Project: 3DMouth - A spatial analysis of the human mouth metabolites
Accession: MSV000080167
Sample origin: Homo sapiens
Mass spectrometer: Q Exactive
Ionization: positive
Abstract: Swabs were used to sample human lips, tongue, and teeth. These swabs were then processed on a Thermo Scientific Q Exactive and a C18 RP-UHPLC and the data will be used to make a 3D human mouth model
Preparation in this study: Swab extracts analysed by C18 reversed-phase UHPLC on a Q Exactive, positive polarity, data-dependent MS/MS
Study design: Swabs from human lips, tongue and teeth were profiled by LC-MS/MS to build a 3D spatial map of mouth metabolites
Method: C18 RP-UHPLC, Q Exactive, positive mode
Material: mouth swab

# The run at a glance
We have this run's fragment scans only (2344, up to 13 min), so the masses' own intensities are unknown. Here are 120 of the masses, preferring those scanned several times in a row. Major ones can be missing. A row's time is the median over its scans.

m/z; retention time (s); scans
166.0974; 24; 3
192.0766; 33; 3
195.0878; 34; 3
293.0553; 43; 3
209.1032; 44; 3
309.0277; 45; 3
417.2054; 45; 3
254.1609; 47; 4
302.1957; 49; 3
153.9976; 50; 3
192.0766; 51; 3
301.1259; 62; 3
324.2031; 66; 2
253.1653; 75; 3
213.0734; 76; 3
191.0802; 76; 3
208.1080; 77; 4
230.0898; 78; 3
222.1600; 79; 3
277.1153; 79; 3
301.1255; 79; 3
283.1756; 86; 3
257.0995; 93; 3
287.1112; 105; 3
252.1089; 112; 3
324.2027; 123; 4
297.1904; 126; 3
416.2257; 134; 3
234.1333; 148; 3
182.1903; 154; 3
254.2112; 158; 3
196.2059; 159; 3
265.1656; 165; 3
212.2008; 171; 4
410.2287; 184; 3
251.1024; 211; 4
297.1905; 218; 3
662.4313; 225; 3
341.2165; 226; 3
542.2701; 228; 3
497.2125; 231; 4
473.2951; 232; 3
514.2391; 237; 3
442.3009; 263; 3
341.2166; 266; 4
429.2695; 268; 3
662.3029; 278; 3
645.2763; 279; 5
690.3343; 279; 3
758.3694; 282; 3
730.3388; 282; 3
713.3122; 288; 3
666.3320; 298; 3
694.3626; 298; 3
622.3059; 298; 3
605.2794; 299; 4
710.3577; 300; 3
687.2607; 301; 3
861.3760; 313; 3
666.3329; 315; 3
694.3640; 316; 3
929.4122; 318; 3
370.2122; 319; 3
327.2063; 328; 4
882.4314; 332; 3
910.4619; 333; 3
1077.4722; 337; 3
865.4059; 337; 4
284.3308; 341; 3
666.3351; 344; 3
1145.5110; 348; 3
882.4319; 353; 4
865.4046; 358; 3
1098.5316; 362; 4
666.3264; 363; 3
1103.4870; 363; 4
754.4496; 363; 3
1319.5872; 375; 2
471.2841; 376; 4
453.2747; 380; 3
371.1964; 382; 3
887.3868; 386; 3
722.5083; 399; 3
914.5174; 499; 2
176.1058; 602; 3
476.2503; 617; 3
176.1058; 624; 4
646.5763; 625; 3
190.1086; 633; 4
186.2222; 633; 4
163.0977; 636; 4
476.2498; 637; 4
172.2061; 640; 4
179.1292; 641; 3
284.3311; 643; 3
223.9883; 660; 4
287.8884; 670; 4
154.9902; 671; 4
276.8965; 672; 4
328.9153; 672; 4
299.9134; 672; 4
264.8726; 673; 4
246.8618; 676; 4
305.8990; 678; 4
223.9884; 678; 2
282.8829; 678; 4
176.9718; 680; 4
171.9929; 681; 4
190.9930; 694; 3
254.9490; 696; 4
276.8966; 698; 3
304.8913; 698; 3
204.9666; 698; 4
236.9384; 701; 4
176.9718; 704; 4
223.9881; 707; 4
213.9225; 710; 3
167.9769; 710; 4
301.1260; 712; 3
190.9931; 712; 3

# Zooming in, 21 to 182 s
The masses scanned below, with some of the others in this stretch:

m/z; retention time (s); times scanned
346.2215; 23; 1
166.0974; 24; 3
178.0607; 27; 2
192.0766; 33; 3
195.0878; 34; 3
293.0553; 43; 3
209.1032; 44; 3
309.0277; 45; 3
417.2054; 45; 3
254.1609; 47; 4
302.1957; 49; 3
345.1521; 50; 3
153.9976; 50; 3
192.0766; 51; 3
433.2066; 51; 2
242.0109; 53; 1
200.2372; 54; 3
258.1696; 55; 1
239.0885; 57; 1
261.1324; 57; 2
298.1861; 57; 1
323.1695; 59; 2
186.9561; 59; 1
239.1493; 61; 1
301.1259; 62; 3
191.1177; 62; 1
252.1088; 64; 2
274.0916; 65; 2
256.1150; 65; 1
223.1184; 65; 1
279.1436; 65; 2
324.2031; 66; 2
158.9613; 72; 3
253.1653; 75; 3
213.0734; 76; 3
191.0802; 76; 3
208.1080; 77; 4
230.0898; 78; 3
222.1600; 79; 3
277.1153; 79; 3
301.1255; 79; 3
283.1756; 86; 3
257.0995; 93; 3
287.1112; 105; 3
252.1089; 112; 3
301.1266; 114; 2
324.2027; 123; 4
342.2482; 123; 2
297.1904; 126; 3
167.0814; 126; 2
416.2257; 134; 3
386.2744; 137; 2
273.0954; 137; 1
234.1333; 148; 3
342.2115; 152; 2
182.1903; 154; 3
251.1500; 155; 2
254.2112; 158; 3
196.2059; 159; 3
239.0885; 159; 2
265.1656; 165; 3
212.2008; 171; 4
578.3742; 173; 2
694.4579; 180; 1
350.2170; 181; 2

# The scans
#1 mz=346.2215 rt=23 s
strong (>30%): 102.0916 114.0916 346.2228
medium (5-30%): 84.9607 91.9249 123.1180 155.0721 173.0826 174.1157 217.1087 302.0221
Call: Likely formula C17H31NO6 ([M+H]+, ion C17H32NO6+). This scan alone may not settle the call.
Assigned peaks: 102.0916 = C5H12NO+; 114.0916 = C6H12NO+; 123.1180 = C9H15+; 173.0826 = C8H13O4+; 217.1087 = C10H17O5+; 346.2228 = C17H32NO6+ (precursor)
Ranked candidates for C17H31NO6 [M+H]+: CC1(C)CC(OC(=O)CCC(=O)OCCO)CC(C)(C)N1CCO (in silico) (0.13); CC1(C)CC(OCCOC(=O)CCC(=O)O)CC(C)(C)N1CCO (in silico) (0.04); not listed (0.83)

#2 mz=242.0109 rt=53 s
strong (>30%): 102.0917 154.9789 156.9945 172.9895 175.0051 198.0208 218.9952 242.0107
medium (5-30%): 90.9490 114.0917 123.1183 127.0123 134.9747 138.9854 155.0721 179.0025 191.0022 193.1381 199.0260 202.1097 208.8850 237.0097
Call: Probably not a sample metabolite as such: iron adduct ion, FeC8H12NO4+.

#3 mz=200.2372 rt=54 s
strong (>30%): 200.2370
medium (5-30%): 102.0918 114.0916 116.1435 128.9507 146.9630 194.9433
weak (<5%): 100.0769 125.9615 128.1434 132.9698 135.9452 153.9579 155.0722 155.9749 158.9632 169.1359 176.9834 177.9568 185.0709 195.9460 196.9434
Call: Best ion formula, uncertain: C13H30N+. This scan alone may not settle the call.

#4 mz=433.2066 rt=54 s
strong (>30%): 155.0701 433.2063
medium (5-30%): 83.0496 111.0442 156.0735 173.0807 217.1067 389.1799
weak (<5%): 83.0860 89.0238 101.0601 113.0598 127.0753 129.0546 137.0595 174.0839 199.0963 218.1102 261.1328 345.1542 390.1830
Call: [M+H]+ of C20H32O10; best candidate, uncertain: 1,4,7,14,17,20-hexaoxacyclohexacosane-8,13,21,26-tetrone, O=C1CCCCC(=O)OCCOCCOC(=O)CCCCC(=O)OCCOCCO1. Likely class: Carboxylic acids and derivatives.
Assigned peaks: 83.0496 = C5H7O+; 111.0442 = C6H7O2+; 127.0753 = C7H11O2+; 129.0546 = C6H9O3+; 173.0807 = C8H13O4+; 217.1067 = C10H17O5+; 389.1799 = C18H29O9+ (C2H4O lost); 433.2063 = C20H33O10+ (precursor)
Ranked candidates for C20H32O10 [M+H]+: 1,4,7,14,17,20-hexaoxacyclohexacosane-8,13,21,26-tetrone, O=C1CCCCC(=O)OCCOCCOC(=O)CCCCC(=O)OCCOCCO1 (0.67); not listed (0.33)

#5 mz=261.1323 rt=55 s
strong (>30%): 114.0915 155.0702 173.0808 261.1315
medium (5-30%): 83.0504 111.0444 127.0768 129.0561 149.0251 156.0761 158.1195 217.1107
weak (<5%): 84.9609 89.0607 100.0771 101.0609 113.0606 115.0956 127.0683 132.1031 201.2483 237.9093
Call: Probably not a sample metabolite as such: magnesium adduct ion, MgC12H19N3O2+.

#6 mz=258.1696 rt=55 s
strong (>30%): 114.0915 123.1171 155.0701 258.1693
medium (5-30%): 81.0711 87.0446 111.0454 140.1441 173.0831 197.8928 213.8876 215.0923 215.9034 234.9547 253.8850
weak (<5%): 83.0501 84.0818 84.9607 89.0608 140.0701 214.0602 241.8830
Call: Best ion formula, uncertain: C13H24NO4+. This scan alone may not settle the call.
Assigned peaks: 81.0711 = C6H9+; 83.0501 = C5H7O+; 84.0818 = C5H10N+; 87.0446 = C4H7O2+; 89.0608 = C4H9O2+; 111.0454 = C6H7O2+; 114.0915 = C6H12NO+; 123.1171 = C9H15+; 140.0701 = C7H10NO2+; 140.1441 = C9H18N+; 258.1693 = C13H24NO4+ (precursor)
Ranked candidates for C13H23NO4 [M+H]+: 4-oxo-4-(2,2,6,6-tetramethylpiperidin-4-yl)oxybutanoic acid, CC1(C)CC(OC(=O)CCC(=O)O)CC(C)(C)N1 (0.11); not listed (0.89)

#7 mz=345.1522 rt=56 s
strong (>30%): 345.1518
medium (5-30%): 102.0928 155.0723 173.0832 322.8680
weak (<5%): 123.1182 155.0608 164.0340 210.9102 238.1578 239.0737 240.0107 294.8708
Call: Best ion formula, uncertain: C14H26NaO8+. This ion alone may not settle the call.

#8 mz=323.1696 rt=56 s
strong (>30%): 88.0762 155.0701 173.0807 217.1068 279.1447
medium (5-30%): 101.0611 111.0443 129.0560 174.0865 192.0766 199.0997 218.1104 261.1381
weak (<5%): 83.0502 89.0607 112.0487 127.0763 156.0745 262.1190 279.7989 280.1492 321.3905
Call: Best ion formula, uncertain: C14H27O8+.
Assigned peaks: 101.0611 = C5H9O2+; 111.0443 = C6H7O2+; 129.0560 = C6H9O3+; 173.0807 = C8H13O4+; 217.1068 = C10H17O5+; 279.1447 = C12H23O7+ (C2H4O lost)

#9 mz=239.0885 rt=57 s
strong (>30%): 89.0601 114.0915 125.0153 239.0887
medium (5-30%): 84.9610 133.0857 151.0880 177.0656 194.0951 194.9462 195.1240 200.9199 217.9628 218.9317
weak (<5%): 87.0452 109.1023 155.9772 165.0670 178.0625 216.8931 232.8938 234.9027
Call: The ion is C10H16NaO5+. This ion alone may not settle the call. Some main peaks are unassigned, so the spectrum may be mixed.

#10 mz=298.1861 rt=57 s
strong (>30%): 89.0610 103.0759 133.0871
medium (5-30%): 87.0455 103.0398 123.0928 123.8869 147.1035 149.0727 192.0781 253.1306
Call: The ion is C12H28NO7+. This scan alone may not settle the call.
Assigned peaks: 87.0455 = C4H7O2+; 89.0610 = C4H9O2+; 103.0398 = C4H7O3+; 103.0759 = C5H11O2+; 253.1306 = C10H21O7+ (C2H7N lost)

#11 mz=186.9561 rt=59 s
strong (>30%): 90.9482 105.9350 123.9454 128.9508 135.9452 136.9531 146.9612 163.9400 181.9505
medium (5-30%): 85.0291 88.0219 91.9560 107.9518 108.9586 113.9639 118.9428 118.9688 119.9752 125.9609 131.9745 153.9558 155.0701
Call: Reads as inorganic or metal-containing ion.

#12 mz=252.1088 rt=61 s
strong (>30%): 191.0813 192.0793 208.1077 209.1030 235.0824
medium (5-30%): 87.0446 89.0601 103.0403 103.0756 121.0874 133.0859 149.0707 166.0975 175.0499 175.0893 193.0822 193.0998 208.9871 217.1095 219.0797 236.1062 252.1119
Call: Likely formula C10H13N5O3 ([M+H]+, ion C10H14N5O3+).

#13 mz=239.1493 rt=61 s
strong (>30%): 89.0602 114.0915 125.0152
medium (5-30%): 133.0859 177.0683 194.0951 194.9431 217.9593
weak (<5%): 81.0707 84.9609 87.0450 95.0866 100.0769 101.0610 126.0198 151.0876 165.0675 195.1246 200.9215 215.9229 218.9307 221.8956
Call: The ion is C10H23O6+. Some main peaks are unassigned, so the spectrum may be mixed.

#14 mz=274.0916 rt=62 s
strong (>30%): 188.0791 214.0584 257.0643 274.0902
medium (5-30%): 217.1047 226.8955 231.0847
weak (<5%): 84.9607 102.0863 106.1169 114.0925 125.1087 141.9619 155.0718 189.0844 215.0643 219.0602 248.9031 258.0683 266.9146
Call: Comes out with scan 12, and the two masses fit one molecule, C10H13N5O3, as [M+H]+ there and [M+Na]+ here. The ion is then C10H13N5NaO3+.
Assigned peaks: 114.0925 = C6H12NO+; 125.1087 = C7H13N2+; 214.0584 = C9H9N3NaO2+ (CH4N2O lost); 231.0847 = C9H12N4NaO2+ (HNCO lost); 257.0643 = C10H10N4NaO3+ (NH3 lost); 274.0902 = C10H13N5NaO3+ (precursor)

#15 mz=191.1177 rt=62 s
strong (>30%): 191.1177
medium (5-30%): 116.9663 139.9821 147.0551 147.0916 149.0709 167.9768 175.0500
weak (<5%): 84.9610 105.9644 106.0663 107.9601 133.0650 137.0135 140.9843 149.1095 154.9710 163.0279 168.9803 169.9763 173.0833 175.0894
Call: Best ion formula, uncertain: C11H15N2O+. This scan alone may not settle the call.

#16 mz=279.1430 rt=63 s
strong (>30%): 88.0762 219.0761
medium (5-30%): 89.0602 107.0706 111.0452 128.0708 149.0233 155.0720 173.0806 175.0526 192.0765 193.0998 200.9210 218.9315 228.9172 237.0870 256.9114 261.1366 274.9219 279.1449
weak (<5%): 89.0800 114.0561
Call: Likely formula C13H18N4O3 ([M+H]+, ion C13H19N4O3+).
Assigned peaks: 88.0762 = C4H10NO+; 107.0706 = C4H11O3+; 111.0452 = C6H7O2+; 128.0708 = C6H10NO2+; 149.0233 = C8H5O3+; 192.0765 = C9H10N3O2+ (C4H9NO lost); 219.0761 = C11H11N2O3+ (C2H8N2 lost); 261.1366 = C13H17N4O2+ (H2O lost); 279.1449 = C13H19N4O3+ (precursor)

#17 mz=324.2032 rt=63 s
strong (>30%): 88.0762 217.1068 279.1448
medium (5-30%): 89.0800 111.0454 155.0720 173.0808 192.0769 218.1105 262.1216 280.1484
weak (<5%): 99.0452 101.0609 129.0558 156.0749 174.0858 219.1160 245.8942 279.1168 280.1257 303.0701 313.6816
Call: Precursor loses C2H7N to 279.1448. Low-mass fragments fit 111.0454 C6H7O2+, 88.0762 C4H10NO+. Ranked ion formulas (unconfirmed): C14H30NO7+ 0.13.

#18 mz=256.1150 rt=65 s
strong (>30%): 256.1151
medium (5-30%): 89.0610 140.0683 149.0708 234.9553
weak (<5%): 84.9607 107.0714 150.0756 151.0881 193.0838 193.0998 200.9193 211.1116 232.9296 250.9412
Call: The ion is C10H19NNaO5+. This scan alone may not settle the call.

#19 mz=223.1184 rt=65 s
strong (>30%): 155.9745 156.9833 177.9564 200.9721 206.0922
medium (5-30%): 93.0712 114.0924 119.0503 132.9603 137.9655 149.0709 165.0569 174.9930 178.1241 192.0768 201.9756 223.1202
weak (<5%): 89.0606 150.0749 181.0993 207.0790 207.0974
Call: Best ion formula, uncertain: C9H19O6+. This scan alone may not settle the call. Some main peaks are unassigned, so the spectrum may be mixed.

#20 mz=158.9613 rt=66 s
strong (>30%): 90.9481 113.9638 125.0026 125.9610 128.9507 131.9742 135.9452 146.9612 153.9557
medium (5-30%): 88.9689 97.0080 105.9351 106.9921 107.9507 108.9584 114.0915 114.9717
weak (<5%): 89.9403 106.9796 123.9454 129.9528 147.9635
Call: Reads as inorganic or metal-containing ion.

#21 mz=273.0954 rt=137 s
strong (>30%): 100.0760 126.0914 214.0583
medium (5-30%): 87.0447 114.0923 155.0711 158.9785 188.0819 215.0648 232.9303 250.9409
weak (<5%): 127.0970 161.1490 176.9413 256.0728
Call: Low-mass fragments fit 114.0923 C6H12NO+, 87.0447 C4H7O2+. Ranked ion formulas (unconfirmed): C11H14N4NaO3+ 0.08.

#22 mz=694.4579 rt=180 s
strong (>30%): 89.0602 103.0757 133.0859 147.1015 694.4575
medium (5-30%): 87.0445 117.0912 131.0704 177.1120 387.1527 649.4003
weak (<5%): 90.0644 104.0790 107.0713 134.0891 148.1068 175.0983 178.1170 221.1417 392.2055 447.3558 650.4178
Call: Likely formula C31H64O15 ([M+NH4]+, ion C31H68NO15+). Likely class: Organooxygen compounds.
Assigned peaks: 87.0445 = C4H7O2+; 89.0602 = C4H9O2+; 103.0757 = C5H11O2+; 117.0912 = C6H13O2+; 131.0704 = C6H11O3+; 147.1015 = C7H15O3+; 177.1120 = C8H17O4+; 649.4003 = C29H61O15+ (C2H7N lost); 694.4575 = C31H68NO15+ (precursor)

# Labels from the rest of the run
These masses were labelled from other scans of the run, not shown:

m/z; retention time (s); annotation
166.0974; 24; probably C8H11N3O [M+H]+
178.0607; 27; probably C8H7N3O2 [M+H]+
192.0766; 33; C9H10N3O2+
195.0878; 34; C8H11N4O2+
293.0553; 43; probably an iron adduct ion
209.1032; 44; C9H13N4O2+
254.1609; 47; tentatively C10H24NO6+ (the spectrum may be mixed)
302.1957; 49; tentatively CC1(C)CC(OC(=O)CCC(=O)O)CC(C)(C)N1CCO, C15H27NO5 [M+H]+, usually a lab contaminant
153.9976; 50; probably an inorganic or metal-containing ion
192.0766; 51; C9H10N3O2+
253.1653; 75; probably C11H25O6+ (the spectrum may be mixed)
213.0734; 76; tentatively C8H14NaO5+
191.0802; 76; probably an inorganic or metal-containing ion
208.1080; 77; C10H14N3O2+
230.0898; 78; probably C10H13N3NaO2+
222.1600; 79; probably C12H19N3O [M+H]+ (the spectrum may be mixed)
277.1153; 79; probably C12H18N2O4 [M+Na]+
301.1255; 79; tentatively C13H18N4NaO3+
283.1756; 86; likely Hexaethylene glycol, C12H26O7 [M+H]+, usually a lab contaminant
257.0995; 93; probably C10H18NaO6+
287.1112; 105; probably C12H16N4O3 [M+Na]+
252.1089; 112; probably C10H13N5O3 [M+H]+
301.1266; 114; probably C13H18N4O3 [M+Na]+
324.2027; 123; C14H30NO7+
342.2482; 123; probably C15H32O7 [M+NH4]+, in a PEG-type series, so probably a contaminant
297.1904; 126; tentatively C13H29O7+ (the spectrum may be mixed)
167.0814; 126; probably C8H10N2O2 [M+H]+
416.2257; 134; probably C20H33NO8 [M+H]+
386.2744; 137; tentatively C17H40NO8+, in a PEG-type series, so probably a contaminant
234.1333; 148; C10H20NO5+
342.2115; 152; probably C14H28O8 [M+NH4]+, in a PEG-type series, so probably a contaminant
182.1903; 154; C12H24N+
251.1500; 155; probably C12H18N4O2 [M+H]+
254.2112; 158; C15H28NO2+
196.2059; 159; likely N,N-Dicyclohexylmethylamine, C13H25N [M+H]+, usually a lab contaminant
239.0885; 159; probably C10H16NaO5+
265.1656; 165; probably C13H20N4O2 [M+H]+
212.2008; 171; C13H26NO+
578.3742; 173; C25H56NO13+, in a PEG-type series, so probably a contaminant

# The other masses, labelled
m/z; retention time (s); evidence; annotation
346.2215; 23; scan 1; probably C17H31NO6 [M+H]+
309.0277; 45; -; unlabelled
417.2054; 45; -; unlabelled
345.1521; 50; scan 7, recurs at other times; tentatively C14H26NaO8+ (perhaps background, or a peak's tail)
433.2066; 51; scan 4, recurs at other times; tentatively 1,4,7,14,17,20-hexaoxacyclohexacosane-8,13,21,26-tetrone, C20H32O10 [M+H]+, usually a lab contaminant (perhaps background, or a peak's tail)
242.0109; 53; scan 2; probably an iron adduct ion
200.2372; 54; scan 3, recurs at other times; tentatively C13H30N+ (perhaps background, or a peak's tail)
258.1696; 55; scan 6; tentatively C13H24NO4+
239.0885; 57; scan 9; probably C10H16NaO5+ (the spectrum may be mixed)
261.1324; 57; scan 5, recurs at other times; probably a magnesium adduct ion (perhaps background, or a peak's tail)
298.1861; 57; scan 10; probably C12H28NO7+
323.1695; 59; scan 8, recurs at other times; tentatively C14H27O8+ (perhaps background, or a peak's tail)
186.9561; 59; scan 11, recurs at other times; probably an inorganic or metal-containing ion (perhaps background, or a peak's tail)
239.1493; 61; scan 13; probably C10H23O6+ (the spectrum may be mixed)
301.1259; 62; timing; probably [M+Na]+ of the molecule that gives 279.1436 (C13H18N4O3)
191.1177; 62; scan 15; tentatively C11H15N2O+
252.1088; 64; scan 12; probably C10H13N5O3 [M+H]+
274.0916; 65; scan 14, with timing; probably [M+Na]+ of the molecule that gives 252.1088 (C10H13N5O3)
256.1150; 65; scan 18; probably C10H19NNaO5+
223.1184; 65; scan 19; tentatively C9H19O6+ (the spectrum may be mixed)
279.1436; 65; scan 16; probably C13H18N4O3 [M+H]+
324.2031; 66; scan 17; unlabelled
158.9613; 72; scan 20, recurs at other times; probably an inorganic or metal-containing ion (perhaps background, or a peak's tail)
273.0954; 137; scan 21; unlabelled
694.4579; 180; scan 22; probably C31H64O15 [M+NH4]+, in a PEG-type series, so probably a contaminant
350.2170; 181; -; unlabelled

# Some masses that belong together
- At 64 s, 2 masses probably come from one molecule, C10H13N5O3: 252.1088 [M+H]+ and 274.0916 [M+Na]+.
- At 65 s, 2 masses probably come from one molecule, C13H18N4O3: 279.1436 [M+H]+ and 301.1259 [M+Na]+.